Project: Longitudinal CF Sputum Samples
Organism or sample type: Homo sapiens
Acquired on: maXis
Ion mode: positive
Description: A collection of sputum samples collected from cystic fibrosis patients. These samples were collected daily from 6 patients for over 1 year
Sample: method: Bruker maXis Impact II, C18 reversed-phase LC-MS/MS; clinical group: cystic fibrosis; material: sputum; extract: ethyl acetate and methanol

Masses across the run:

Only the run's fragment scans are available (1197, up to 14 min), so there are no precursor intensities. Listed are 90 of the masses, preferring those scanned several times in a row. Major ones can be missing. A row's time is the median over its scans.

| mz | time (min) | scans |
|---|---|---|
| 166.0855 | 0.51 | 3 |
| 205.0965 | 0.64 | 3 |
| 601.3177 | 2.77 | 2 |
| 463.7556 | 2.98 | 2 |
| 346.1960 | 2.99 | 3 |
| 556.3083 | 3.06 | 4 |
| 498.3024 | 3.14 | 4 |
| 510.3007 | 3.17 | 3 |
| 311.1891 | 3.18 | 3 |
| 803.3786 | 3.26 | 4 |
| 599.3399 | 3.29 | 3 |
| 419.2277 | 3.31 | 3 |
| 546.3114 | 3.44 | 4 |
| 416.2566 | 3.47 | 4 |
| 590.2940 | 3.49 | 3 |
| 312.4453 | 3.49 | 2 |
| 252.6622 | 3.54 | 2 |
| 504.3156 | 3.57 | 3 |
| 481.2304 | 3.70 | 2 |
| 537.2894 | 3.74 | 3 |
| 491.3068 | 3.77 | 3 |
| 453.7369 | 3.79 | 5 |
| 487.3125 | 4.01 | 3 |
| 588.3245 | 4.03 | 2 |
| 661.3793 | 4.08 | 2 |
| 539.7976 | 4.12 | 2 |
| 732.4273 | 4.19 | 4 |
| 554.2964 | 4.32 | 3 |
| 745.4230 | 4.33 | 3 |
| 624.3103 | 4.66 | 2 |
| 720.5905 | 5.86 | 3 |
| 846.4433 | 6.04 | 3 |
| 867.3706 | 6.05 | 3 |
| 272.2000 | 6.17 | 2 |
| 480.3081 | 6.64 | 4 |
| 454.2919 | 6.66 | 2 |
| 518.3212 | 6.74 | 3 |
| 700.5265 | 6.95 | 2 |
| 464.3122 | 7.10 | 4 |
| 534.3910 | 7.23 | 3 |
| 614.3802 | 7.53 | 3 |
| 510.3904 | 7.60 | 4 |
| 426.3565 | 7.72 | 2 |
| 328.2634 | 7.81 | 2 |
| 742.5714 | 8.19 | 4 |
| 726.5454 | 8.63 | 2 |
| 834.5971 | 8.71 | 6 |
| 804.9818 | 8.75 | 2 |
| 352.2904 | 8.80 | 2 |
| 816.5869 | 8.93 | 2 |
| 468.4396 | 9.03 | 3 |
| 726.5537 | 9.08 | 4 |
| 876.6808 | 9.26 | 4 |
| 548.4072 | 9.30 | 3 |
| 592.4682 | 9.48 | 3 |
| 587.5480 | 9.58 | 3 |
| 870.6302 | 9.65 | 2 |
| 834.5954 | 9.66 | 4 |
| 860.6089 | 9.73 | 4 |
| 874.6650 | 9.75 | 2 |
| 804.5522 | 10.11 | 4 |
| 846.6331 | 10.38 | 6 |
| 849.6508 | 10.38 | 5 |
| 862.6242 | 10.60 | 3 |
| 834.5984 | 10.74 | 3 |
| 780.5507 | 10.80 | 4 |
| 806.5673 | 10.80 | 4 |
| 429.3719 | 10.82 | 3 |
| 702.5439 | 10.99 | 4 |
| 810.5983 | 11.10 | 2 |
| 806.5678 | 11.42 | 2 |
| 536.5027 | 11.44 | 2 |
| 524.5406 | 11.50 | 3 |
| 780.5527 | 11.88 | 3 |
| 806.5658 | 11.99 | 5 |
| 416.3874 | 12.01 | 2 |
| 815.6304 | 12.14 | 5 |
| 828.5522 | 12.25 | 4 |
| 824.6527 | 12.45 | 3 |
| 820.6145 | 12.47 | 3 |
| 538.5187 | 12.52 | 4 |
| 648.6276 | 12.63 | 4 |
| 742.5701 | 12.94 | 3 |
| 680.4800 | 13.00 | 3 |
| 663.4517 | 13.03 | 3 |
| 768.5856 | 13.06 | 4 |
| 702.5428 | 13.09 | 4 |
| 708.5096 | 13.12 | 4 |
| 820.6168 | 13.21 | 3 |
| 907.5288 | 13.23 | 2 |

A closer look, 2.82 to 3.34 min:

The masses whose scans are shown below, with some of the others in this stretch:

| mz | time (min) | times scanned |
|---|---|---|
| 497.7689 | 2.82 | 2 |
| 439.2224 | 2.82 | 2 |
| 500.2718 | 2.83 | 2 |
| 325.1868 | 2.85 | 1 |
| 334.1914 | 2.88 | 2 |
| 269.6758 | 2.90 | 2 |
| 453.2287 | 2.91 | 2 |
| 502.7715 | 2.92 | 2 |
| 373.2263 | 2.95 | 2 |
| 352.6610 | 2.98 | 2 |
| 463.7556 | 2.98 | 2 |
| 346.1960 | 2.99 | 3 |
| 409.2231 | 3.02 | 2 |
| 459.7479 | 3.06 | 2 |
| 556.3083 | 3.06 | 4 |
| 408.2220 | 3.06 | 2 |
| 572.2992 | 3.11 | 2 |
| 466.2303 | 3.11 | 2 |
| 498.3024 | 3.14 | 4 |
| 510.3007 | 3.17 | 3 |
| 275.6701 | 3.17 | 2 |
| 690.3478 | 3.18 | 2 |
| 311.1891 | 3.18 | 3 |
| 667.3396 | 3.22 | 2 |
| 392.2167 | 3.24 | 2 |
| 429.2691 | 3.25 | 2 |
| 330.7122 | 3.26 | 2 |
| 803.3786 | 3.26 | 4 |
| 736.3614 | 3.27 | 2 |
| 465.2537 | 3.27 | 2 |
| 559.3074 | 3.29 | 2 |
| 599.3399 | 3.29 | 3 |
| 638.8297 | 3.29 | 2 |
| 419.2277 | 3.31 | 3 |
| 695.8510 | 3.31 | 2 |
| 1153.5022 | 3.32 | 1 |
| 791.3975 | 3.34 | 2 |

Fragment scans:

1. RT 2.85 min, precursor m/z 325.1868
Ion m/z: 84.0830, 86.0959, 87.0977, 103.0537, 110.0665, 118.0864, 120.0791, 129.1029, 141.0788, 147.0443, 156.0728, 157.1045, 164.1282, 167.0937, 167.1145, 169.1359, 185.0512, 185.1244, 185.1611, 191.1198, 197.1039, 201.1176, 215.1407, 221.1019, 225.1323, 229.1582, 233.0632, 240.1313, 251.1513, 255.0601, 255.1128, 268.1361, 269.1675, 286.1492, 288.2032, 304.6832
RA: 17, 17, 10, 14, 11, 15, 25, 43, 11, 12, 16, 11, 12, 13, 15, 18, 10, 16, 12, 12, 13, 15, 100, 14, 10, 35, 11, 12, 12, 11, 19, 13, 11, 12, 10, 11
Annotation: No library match. No confident formula. Low-mass fragments fit 164.1282 C7H18NO3+, 118.0864 C5H12NO2+, 103.0537 C8H7+, 86.0959 C5H12N+. Commonly read as 86.0959 (leucine or isoleucine immonium), though other structures fit.

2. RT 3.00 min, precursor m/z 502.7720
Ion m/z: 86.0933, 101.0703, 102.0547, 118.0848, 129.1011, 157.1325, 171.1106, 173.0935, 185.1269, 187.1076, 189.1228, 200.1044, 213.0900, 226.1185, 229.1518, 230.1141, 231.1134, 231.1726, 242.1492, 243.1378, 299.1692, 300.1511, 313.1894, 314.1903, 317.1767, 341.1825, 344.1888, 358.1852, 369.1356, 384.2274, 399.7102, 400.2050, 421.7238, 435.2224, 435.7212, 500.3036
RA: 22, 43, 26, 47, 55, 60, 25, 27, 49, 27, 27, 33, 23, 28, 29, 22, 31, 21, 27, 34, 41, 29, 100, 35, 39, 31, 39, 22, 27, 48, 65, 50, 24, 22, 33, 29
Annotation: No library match. No confident formula. Low-mass fragments fit 102.0547 C4H8NO2+, 101.0703 C4H9N2O+.

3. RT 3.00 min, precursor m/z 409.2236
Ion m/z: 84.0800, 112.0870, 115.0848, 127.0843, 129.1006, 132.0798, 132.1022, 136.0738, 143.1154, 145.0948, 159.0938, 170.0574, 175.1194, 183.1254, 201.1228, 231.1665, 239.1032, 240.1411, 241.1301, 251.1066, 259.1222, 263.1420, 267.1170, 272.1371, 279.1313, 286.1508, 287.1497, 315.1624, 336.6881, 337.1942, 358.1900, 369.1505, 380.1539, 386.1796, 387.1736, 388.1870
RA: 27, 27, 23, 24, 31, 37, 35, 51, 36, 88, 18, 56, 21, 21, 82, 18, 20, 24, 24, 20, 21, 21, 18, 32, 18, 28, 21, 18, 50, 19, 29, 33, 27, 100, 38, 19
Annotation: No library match. No confident formula. Low-mass fragments fit 132.0798 C9H10N+, 84.0800 C5H10N+. Commonly read as 84.0800 (lysine or pipecolate immonium), though other structures fit.

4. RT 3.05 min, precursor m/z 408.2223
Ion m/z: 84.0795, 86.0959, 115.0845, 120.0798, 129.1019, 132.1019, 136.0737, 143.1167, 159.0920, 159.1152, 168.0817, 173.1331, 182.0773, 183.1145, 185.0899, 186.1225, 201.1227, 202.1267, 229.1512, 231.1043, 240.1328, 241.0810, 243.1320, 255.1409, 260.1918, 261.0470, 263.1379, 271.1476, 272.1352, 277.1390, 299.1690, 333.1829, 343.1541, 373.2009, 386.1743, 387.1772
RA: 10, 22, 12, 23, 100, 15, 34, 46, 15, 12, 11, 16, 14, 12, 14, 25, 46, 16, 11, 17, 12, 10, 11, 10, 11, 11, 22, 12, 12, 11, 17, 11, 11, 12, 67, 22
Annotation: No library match. No confident formula. Low-mass fragments fit 132.1019 C6H14NO2+, 129.1019 C6H13N2O+, 120.0798 C8H10N+, 86.0959 C5H12N+. Commonly read as 120.0798 (phenylalanine immonium), 86.0959 (leucine or isoleucine immonium), though other structures fit.

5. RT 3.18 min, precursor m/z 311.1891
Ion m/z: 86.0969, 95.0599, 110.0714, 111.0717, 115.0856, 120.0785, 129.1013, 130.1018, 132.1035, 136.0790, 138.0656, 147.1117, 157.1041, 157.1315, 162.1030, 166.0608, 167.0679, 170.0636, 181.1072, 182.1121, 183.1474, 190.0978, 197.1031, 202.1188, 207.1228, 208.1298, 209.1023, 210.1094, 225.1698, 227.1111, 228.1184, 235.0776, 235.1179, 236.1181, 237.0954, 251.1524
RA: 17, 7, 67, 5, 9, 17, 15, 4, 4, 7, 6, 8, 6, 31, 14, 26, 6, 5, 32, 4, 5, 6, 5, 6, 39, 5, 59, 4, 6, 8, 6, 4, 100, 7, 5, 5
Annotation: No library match. No confident formula. Low-mass fragments fit 138.0656 C6H8N3O+, 115.0856 C5H11N2O+, 95.0599 C5H7N2+.

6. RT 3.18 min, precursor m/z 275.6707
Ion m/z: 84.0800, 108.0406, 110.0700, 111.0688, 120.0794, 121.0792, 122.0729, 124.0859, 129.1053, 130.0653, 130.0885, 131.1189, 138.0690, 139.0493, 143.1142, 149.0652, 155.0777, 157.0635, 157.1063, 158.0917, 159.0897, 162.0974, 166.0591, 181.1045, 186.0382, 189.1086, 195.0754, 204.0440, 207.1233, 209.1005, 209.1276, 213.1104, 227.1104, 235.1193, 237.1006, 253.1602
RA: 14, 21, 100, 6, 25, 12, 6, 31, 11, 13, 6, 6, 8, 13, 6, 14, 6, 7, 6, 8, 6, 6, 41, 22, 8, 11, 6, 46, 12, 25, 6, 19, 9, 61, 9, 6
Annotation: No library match. No confident formula.

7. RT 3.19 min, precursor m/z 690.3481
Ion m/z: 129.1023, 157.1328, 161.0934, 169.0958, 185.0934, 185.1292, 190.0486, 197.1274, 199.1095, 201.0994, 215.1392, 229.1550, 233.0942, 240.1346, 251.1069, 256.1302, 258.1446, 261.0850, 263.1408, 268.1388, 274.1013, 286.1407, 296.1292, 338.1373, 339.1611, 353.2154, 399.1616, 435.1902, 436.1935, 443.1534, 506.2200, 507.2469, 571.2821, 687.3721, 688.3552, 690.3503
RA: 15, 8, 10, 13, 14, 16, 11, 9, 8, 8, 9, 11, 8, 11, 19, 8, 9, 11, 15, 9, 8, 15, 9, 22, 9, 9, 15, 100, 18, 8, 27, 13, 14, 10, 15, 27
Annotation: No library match. No confident formula. Low-mass fragments fit 157.1328 C8H17N2O+, 129.1023 C6H13N2O+.

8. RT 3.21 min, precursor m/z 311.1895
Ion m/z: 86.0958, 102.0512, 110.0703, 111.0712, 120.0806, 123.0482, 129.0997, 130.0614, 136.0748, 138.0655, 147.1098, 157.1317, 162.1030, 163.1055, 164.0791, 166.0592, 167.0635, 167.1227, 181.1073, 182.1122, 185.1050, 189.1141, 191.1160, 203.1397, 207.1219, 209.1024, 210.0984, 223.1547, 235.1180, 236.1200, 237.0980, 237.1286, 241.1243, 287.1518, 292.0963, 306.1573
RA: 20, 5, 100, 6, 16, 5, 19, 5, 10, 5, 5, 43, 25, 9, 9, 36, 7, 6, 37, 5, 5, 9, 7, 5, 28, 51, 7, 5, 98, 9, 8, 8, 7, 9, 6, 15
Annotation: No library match. No confident formula. Low-mass fragments fit 138.0655 C6H8N3O+, 120.0806 C8H10N+, 110.0703 C5H8N3+, 86.0958 C5H12N+. Commonly read as 120.0806 (phenylalanine immonium), 110.0703 (histidine immonium), 86.0958 (leucine or isoleucine immonium), though other structures fit.

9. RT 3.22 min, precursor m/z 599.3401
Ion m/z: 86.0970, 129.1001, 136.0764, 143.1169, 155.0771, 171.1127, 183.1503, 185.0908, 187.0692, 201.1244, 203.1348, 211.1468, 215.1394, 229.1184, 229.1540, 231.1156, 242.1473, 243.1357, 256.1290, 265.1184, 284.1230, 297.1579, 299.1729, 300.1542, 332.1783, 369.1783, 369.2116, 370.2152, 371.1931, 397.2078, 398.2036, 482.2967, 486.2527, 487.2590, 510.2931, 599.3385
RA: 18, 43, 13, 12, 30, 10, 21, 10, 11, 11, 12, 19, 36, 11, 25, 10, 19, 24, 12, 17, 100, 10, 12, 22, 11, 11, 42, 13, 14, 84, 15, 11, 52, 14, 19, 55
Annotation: Ion C27H47N6O9+, likely [M+H]+ of C27H46N6O9; structure open.
Assigned peaks:
- 599.3385 precursor
- 487.2590 C21H37N5O8+•
- 486.2527 C21H36N5O8+ (loss of C6H11NO)
- 371.1931 C18H29NO7+•
- 369.1783 C18H27NO7+•
- 332.1783 C12H24N6O5+•
- 300.1542 C13H22N3O5+
- 297.1579 C18H21N2O2+
- 284.1230 C12H18N3O5+
- 256.1290 C11H18N3O4+
- 242.1473 C9H18N6O2+•
- 231.1156 C18H15+
- 229.1540 C11H21N2O3+
- 211.1468 C16H19+
- 201.1244 C12H15N3+•
- 187.0692 C5H9N5O3+•
- 185.0908 C8H13N2O3+
- 171.1127 C8H15N2O2+
- 143.1169 C7H15N2O+
- 86.0970 C5H12N+

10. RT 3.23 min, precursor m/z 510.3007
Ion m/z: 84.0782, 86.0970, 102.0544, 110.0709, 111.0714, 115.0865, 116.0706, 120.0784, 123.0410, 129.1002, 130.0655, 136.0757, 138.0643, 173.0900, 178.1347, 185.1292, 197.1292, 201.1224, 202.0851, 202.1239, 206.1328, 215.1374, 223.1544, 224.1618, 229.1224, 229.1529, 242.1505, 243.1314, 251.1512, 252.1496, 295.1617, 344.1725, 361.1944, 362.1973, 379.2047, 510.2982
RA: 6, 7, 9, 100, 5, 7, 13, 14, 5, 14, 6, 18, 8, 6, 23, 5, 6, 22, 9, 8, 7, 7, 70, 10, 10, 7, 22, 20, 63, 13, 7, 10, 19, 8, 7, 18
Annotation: Ion C23H40N7O6+, likely [M+H]+ of C23H39N7O6; structure open.
Assigned peaks:
- 510.2982 precursor
- 361.1944 C14H27N5O6+•
- 344.1725 C19H24N2O4+•
- 251.1512 C14H21NO3+•
- 243.1314 C9H17N5O3+•
- 229.1529 C11H21N2O3+
- 229.1224 C15H17O2+
- 223.1544 C11H19N4O+
- 215.1374 C10H19N2O3+
- 202.0851 C12H12NO2+
- 201.1224 C9H17N2O3+
- 178.1347 C12H18O+•
- 136.0757 C8H10NO+
- 130.0655 C9H8N+
- 116.0706 C5H10NO2+
- 115.0865 C5H11N2O+
- 110.0709 C5H8N3+
- 102.0544 C4H8NO2+
- 86.0970 C5H12N+

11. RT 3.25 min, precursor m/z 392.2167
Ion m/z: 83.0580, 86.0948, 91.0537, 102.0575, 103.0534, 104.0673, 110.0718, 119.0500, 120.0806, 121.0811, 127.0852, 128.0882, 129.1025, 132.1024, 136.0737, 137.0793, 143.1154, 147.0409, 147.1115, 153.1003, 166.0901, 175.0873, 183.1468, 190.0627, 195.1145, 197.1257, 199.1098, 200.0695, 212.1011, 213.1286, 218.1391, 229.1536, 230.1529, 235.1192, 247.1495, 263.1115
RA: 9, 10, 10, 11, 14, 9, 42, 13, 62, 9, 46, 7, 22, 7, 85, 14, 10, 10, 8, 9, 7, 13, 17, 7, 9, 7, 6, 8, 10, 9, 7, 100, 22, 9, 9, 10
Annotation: Ion C20H30N3O5+, likely [M+H]+ of C20H29N3O5; structure open. A better scan would help confirm this.
Assigned peaks:
- 230.1529 C15H20NO+ (loss of C5H10N2O4)
- 229.1536 C11H21N2O3+ (loss of C9H9NO2)
- 212.1011 C9H14N3O3+ (loss of C11H16O2)
- 200.0695 C12H10NO2+ (loss of C8H20N2O3)
- 147.1115 C6H15N2O2+
- 129.1025 C6H13N2O+
- 127.0852 C6H11N2O+
- 120.0806 C8H10N+
- 103.0534 C8H7+
- 91.0537 C7H7+
Possible structures for C20H29N3O5 [M+H]+ (probability):
- Tyr-Pro-Ile, CCC(C)C(NC(=O)C1CCCN1C(=O)C(N)Cc1ccc(O)cc1)C(=O)O (0.15)
- Tyr-Pro-Leu, CC(C)CC(NC(=O)C1CCCN1C(=O)C(N)Cc1ccc(O)cc1)C(=O)O (0.08)
- none of these (0.77)

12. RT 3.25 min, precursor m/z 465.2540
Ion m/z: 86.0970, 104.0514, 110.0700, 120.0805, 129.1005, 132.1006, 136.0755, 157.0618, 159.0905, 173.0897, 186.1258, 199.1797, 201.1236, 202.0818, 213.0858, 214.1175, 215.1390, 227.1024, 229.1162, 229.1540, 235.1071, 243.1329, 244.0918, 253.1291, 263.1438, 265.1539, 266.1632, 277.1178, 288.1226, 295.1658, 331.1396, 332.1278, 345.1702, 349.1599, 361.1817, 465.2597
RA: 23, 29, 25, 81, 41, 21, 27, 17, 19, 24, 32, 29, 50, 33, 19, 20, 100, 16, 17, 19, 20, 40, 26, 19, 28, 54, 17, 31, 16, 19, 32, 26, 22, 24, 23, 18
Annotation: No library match. No confident formula. Low-mass fragments fit 159.0905 C10H11N2+, 136.0755 C8H10NO+, 120.0805 C8H10N+, 110.0700 C5H8N3+. Commonly read as 159.0905 (tryptophan immonium), 136.0755 (tyrosine immonium), 120.0805 (phenylalanine immonium), though other structures fit.

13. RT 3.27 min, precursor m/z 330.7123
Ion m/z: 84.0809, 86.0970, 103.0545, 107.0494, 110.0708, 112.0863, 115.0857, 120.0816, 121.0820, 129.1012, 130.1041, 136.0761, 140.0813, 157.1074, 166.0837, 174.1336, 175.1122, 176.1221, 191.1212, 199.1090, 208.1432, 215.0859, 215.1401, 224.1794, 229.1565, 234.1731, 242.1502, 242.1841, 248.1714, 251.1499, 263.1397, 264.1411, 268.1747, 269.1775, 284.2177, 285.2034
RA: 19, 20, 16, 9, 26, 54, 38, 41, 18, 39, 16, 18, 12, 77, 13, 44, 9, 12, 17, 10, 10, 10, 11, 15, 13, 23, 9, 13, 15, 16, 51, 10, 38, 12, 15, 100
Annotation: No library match. No confident formula. Low-mass fragments fit 115.0857 C5H11N2O+, 112.0863 C5H10N3+, 110.0708 C5H8N3+, 107.0494 C7H7O+, 103.0545 C8H7+, 84.0809 C5H10N+. Commonly read as 110.0708 (histidine immonium), 84.0809 (lysine or pipecolate immonium), though other structures fit.

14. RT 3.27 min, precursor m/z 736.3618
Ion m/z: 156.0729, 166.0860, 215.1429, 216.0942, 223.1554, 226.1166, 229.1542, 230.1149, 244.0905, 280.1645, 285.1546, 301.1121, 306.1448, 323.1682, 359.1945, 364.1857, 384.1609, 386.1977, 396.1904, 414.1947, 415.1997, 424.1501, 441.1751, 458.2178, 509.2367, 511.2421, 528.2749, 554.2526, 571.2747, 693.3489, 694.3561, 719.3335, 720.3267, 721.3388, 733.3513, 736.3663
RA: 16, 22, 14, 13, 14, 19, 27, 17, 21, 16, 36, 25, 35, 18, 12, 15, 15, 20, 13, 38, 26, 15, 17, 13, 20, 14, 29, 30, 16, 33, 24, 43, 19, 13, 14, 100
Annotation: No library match. No confident formula. Precursor loses NH3 to 719.3335. Low-mass fragments fit 166.0860 C9H12NO2+.

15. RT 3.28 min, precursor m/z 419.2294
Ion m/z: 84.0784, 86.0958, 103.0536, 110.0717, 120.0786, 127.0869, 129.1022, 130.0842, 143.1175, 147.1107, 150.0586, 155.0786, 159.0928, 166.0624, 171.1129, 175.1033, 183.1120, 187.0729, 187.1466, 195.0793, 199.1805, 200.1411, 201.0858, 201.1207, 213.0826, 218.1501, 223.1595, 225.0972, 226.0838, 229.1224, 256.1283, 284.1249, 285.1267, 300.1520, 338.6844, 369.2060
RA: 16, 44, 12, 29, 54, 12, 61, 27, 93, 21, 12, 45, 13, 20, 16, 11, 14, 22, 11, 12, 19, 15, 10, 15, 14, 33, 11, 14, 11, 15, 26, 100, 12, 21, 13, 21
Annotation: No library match. No confident formula. Low-mass fragments fit 143.1175 C7H15N2O+, 129.1022 C6H13N2O+, 103.0536 C8H7+, 86.0958 C5H12N+. Commonly read as 86.0958 (leucine or isoleucine immonium), though other structures fit.

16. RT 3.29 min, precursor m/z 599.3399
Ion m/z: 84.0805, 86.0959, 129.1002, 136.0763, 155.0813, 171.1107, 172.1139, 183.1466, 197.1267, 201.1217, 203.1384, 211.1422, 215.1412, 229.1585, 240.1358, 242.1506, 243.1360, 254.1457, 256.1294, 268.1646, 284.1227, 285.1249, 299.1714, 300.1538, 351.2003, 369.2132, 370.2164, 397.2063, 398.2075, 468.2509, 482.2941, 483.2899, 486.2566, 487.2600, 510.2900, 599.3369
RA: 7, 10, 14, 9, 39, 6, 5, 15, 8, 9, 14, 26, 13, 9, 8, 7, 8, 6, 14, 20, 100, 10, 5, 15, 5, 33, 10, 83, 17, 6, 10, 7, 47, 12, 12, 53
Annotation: Ion C27H47N6O9+, likely [M+H]+ of C27H46N6O9; structure open.
Assigned peaks:
- 599.3369 precursor
- 510.2900 C24H40N5O7+ (loss of C3H7NO2)
- 486.2566 C26H36N3O6+
- 483.2899 C22H39N6O6+ (loss of C5H8O3)
- 482.2941 C23H40N5O6+ (loss of C4H7NO3)
- 397.2063 C18H29N4O6+
- 300.1538 C13H22N3O5+
- 284.1227 C12H18N3O5+
- 268.1646 C13H22N3O3+
- 256.1294 C13H20O5+•
- 254.1457 C7H20N5O5+
- 243.1360 C16H19O2+
- 229.1585 C16H21O+
- 215.1412 C15H19O+
- 203.1384 C9H19N2O3+
- 201.1217 C9H17N2O3+
- 197.1267 C10H17N2O2+
- 155.0813 C7H11N2O2+
- 86.0959 C5H12N+
- 84.0805 C5H10N+

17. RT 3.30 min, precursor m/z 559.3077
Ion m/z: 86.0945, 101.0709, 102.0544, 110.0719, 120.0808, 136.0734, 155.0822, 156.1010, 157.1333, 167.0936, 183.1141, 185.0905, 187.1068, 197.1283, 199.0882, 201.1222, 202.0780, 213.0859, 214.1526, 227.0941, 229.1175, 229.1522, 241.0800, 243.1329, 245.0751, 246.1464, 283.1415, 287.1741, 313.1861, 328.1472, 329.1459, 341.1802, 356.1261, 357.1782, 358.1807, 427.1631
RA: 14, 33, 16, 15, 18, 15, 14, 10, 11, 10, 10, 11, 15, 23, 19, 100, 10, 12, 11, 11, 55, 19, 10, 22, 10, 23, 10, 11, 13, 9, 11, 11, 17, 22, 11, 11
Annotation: Ion formula probably C24H43N6O9+. A better scan would help confirm this.
Assigned peaks:
- 357.1782 C17H27NO7+•
- 329.1459 C15H23NO7+•
- 313.1861 C14H25N4O4+
- 287.1741 C17H23N2O2+
- 246.1464 C13H18N4O+•
- 245.0751 C9H13N2O6+
- 241.0800 C10H13N2O5+
- 227.0941 C14H13NO2+•
- 213.0859 C9H13N2O4+
- 201.1222 C9H17N2O3+
- 197.1283 C10H17N2O2+
- 187.1068 C8H15N2O3+
- 185.0905 C8H13N2O3+
- 157.1333 C8H17N2O+
- 156.1010 C8H14NO2+
- 136.0734 C6H8N4+•
- 120.0808 C8H10N+
- 102.0544 C4H8NO2+
- 101.0709 C4H9N2O+

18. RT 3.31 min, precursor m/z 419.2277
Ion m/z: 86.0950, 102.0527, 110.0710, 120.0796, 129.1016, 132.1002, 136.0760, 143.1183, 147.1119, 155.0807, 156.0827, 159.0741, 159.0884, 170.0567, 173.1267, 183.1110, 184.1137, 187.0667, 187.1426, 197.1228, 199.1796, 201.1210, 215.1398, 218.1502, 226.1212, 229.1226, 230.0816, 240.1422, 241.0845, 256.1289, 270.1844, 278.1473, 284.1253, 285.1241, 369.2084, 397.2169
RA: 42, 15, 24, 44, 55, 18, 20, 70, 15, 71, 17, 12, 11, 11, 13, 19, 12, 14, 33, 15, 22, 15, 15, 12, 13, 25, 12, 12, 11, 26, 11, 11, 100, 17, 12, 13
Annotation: Ion formula probably C21H31N4O5+. The call may need more than this one scan.
Assigned peaks:
- 285.1241 C19H15N3+•
- 284.1253 C15H16N4O2+•
- 278.1473 C14H20N3O3+ (loss of C7H11NO2)
- 270.1844 C18H24NO+ (loss of C3H7N3O4)
- 256.1289 C11H18N3O4+ (loss of C10H13NO)
- 241.0845 C15H13O3+ (loss of C6H18N4O2)
- 226.1212 C15H16NO+ (loss of C6H15N3O4)
- 215.1398 C13H17N3+•
- 199.1796 C11H23N2O+
- 197.1228 C5H17N4O4+
- 187.1426 C9H19N2O2+
- 173.1267 C8H17N2O2+
- 170.0567 C8H10O4+•
- 155.0807 C7H11N2O2+
- 147.1119 C6H15N2O2+
- 136.0760 C8H10NO+
- 129.1016 C6H13N2O+
- 120.0796 C8H10N+
- 110.0710 C5H8N3+

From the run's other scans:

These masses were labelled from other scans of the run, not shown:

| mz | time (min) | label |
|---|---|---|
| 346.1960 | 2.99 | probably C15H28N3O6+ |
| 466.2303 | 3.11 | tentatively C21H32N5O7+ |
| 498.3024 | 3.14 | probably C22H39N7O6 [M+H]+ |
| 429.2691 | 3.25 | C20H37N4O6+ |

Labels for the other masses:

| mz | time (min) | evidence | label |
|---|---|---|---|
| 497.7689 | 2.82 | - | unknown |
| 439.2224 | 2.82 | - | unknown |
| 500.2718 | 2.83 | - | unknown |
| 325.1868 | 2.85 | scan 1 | unknown |
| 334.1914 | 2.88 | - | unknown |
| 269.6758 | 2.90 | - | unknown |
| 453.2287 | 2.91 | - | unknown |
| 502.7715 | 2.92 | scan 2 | unknown |
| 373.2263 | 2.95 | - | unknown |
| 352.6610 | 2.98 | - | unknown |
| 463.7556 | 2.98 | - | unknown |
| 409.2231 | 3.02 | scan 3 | unknown |
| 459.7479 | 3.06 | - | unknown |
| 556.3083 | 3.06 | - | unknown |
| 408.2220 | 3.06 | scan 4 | unknown |
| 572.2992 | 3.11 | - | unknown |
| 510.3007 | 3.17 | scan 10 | probably C23H39N7O6 [M+H]+ |
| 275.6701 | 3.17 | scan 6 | unknown |
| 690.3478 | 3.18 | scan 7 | unknown |
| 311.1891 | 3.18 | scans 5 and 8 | unknown |
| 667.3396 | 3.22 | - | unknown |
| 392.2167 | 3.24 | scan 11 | probably C20H29N3O5 [M+H]+ |
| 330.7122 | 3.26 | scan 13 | unknown |
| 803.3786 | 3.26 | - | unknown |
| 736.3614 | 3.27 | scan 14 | unknown |
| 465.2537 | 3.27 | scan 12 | unknown |
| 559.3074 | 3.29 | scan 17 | tentatively C24H43N6O9+ |
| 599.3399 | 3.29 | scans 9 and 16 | probably C27H46N6O9 [M+H]+ |
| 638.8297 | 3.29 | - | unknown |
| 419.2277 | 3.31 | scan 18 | tentatively C21H31N4O5+ |
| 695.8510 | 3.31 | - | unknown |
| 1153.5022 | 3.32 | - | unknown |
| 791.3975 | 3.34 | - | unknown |